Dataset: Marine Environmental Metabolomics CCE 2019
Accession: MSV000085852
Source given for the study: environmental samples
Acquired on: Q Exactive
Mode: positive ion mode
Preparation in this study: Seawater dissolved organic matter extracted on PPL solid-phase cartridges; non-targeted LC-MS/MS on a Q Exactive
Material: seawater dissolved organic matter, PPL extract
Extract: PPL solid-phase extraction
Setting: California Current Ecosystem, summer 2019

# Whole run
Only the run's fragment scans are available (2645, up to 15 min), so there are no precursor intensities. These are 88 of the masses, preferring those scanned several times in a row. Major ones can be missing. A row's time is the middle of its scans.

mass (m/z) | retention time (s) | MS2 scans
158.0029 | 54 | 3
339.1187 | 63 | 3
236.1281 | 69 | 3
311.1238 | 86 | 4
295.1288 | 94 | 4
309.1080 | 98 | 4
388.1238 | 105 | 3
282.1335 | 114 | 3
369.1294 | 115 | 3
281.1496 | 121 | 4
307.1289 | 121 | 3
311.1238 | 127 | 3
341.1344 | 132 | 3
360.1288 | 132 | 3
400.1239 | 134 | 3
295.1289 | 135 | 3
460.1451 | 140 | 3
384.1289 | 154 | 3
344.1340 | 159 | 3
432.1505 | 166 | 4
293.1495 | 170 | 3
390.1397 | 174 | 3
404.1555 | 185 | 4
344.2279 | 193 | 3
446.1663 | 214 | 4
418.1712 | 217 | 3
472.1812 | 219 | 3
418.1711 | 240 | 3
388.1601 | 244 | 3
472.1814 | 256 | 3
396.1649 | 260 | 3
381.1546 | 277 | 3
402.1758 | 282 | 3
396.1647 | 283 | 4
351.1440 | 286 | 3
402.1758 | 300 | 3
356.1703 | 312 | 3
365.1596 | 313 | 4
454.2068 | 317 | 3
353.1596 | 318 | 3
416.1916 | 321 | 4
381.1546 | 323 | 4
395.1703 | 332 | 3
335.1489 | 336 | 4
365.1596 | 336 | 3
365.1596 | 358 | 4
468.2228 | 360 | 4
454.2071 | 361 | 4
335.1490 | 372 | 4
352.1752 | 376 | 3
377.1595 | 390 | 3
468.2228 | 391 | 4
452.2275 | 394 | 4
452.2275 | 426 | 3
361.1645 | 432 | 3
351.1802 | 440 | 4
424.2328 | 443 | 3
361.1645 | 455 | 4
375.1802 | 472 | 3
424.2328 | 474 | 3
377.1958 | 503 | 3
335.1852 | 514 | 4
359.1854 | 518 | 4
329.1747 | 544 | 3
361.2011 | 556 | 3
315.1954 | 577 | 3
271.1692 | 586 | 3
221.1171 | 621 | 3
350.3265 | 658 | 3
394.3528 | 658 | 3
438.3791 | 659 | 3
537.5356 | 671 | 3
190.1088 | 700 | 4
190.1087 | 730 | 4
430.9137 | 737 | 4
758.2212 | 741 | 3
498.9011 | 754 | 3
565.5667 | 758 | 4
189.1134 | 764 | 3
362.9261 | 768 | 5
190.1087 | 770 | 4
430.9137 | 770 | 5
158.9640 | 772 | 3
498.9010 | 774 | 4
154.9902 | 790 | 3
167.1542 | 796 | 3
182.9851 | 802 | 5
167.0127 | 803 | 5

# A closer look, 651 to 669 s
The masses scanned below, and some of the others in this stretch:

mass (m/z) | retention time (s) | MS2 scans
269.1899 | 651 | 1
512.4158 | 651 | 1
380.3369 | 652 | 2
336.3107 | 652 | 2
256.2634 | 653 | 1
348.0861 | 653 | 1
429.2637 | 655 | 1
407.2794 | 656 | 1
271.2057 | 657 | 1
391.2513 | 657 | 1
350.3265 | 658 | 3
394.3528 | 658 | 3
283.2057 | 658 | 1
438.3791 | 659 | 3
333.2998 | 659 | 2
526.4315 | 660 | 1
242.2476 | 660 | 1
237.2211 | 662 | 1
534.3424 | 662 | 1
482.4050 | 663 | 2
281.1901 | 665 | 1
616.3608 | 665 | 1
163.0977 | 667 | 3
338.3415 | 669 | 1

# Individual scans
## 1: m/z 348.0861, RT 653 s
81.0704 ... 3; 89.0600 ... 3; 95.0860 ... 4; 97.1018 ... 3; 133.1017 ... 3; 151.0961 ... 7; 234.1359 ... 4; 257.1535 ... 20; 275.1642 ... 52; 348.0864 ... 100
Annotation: By mass alone: 97.1018 C7H13+, 95.0860 C7H11+, 89.0600 C4H9O2+, 81.0704 C6H9+.

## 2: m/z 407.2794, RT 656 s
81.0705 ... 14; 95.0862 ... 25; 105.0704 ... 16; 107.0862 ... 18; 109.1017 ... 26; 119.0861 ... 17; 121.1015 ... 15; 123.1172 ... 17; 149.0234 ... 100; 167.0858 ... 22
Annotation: Composition C24H39O5+; not identified further.
Assigned peaks: m/z 81.0705 C6H9+; m/z 95.0862 C7H11+; m/z 105.0704 C8H9+; m/z 107.0862 C8H11+; m/z 109.1017 C8H13+; m/z 119.0861 C9H11+; m/z 121.1015 C9H13+; m/z 123.1172 C9H15+; m/z 149.0234 C8H5O3+; m/z 167.0858 C13H11+

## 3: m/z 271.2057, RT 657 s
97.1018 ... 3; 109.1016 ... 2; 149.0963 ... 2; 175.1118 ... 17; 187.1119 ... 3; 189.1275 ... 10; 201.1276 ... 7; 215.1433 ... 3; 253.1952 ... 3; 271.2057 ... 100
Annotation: Composition C19H27O+; not identified further.
Assigned peaks: m/z 97.1018 C7H13+; m/z 109.1016 C8H13+; m/z 149.0963 C10H13O+; m/z 175.1118 C12H15O+; m/z 187.1119 C13H15O+; m/z 189.1275 C13H17O+; m/z 201.1276 C14H17O+; m/z 215.1433 C15H19O+; m/z 253.1952 C19H25+; m/z 271.2057 C19H27O+ precursor

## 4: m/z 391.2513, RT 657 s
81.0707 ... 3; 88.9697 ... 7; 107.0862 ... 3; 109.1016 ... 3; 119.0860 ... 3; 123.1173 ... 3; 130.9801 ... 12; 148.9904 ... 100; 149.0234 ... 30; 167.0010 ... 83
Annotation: Likely formula C20H38O5S ([M+H]+, ion C20H39O5S+).
Assigned peaks: m/z 88.9697 C2HO2S+; m/z 130.9801 C4H3O3S+; m/z 148.9904 C4H5O4S+; m/z 167.0010 C4H7O5S+
Chance of each structure for C20H38O5S [M+H]+: CCCCC(CC)COC(=O)CS(=O)CC(=O)OCC(CC)CCCC (in silico): 0.13; bis(2-ethylhexyl) 2-hydroxysulfanylbutanedioate, CCCCC(CC)COC(=O)CC(SO)C(=O)OCC(CC)CCCC: 0.04; not listed: 0.83

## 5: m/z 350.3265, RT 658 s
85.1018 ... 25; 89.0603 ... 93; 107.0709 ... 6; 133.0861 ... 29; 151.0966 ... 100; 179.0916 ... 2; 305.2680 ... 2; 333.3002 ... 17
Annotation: Likely formula C19H40O4 ([M+NH4]+, ion C19H44NO4+). Class: Organooxygen compounds.
Assigned peaks: m/z 85.1018 C6H13+; m/z 107.0709 C4H11O3+; m/z 151.0966 C6H15O4+; m/z 333.3002 C19H41O4+
Chance of each structure for C19H40O4 [M+NH4]+: 2-[2-(2-tridecoxyethoxy)ethoxy]ethanol, CCCCCCCCCCCCCOCCOCCOCCO: 0.54; 2-[2-[2-(11-methyldodecoxy)ethoxy]ethoxy]ethanol, CC(C)CCCCCCCCCCOCCOCCOCCO: 0.07; not listed: 0.39

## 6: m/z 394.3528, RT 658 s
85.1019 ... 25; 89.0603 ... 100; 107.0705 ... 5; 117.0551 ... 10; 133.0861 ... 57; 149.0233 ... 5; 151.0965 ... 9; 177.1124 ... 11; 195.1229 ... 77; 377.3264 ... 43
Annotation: Likely formula C21H44O5 ([M+NH4]+, ion C21H48NO5+).
Assigned peaks: m/z 85.1019 C6H13+; m/z 107.0705 C4H11O3+; m/z 117.0551 C5H9O3+; m/z 151.0965 C6H15O4+; m/z 195.1229 C8H19O5+; m/z 377.3264 C21H45O5+
Chance of each structure for C21H44O5 [M+NH4]+: 2-[2-[2-(2-tridecoxyethoxy)ethoxy]ethoxy]ethanol, CCCCCCCCCCCCCOCCOCCOCCOCCO: 0.13; 2-[2-[2-(2-tridecan-7-yloxyethoxy)ethoxy]ethoxy]ethanol, CCCCCCC(CCCCCC)OCCOCCOCCOCCO: 0.06; CCCCCCCCCCCC(C)OCCOCCOCCOCCO (in silico): 0.04; not listed: 0.77

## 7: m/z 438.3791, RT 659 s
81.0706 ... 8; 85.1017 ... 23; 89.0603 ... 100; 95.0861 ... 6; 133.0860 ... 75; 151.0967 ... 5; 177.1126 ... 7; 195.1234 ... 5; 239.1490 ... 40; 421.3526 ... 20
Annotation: Likely formula C23H48O6 ([M+NH4]+, ion C23H52NO6+). Class: Organooxygen compounds.
Assigned peaks: m/z 81.0706 C6H9+; m/z 85.1017 C6H13+; m/z 95.0861 C7H11+; m/z 151.0967 C6H15O4+; m/z 195.1234 C8H19O5+; m/z 239.1490 C10H23O6+; m/z 421.3526 C23H49O6+

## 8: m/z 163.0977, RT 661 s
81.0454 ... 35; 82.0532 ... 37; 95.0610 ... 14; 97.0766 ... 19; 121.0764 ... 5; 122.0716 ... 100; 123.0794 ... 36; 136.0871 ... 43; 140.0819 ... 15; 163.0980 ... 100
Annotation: Composition C8H11N4+; not identified further.
Assigned peaks: m/z 81.0454 C4H5N2+; m/z 95.0610 C5H7N2+; m/z 97.0766 C5H9N2+; m/z 121.0764 C7H9N2+; m/z 122.0716 C6H8N3+; m/z 123.0794 C6H9N3+•; m/z 136.0871 C7H10N3+; m/z 163.0980 C8H11N4+ precursor

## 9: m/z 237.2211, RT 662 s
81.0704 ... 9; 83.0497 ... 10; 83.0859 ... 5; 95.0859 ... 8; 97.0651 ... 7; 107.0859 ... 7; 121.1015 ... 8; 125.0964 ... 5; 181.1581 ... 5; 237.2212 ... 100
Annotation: Composition C16H29O+; not identified further.
Assigned peaks: m/z 81.0704 C6H9+; m/z 83.0497 C5H7O+; m/z 83.0859 C6H11+; m/z 95.0859 C7H11+; m/z 97.0651 C6H9O+; m/z 107.0859 C8H11+; m/z 121.1015 C9H13+; m/z 125.0964 C8H13O+; m/z 237.2212 C16H29O+ precursor

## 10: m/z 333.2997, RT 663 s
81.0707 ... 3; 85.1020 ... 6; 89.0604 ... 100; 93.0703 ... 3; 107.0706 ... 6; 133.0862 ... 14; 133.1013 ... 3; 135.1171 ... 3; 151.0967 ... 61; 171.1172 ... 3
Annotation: Elutes with scan 5, and together they fit one molecule, C19H40O4, as [M+NH4]+ there and [M+H]+ here. The ion is then C19H41O4+.
Assigned peaks: m/z 85.1020 C6H13+; m/z 107.0706 C4H11O3+; m/z 151.0967 C6H15O4+
Chance of each structure for C19H40O4 [M+H]+: 2-[2-(2-tridecoxyethoxy)ethoxy]ethanol, CCCCCCCCCCCCCOCCOCCOCCO: 0.51; not listed: 0.49

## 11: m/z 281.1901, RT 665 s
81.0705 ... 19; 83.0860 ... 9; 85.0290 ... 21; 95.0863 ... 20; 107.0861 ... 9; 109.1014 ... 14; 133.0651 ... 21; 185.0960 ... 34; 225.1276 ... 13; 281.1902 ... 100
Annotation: Composition C20H25O+; not identified further.
Assigned peaks: m/z 81.0705 C6H9+; m/z 83.0860 C6H11+; m/z 95.0863 C7H11+; m/z 107.0861 C8H11+; m/z 109.1014 C8H13+; m/z 133.0651 C9H9O+; m/z 185.0960 C13H13O+; m/z 225.1276 C16H17O+; m/z 281.1902 C20H25O+ precursor

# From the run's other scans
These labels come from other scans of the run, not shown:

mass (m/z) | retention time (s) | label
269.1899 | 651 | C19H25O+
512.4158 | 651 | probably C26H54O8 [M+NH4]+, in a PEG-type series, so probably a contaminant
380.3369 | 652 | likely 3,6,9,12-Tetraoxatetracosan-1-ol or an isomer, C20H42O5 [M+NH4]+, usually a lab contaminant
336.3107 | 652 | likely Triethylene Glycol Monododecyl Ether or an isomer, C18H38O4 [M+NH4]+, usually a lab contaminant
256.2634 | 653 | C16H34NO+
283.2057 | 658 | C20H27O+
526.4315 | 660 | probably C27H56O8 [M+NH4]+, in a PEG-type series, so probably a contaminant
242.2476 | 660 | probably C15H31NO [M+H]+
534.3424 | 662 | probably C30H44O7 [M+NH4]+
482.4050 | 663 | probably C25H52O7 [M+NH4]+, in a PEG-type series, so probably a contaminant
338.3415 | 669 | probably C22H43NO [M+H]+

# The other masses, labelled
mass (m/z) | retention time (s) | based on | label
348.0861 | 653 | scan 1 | unassigned
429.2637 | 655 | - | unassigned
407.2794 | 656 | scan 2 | C24H39O5+
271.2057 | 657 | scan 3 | C19H27O+
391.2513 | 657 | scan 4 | probably C20H38O5S [M+H]+
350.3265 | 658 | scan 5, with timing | probably [M+NH4]+ of the molecule that gives 333.2998 (C19H40O4)
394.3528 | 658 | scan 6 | probably C21H44O5 [M+NH4]+, in a PEG-type series, so probably a contaminant
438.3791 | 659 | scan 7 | probably C23H48O6 [M+NH4]+, in a PEG-type series, so probably a contaminant
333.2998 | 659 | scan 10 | probably C19H40O4 [M+H]+
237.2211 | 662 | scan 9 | C16H29O+
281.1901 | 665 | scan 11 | C20H25O+
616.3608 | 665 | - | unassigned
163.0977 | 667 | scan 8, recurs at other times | C8H11N4+ (perhaps background, or a peak's tail)

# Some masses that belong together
- At 659 s, 2 masses probably come from one molecule, C19H40O4: 333.2998 [M+H]+ and 350.3265 [M+NH4]+.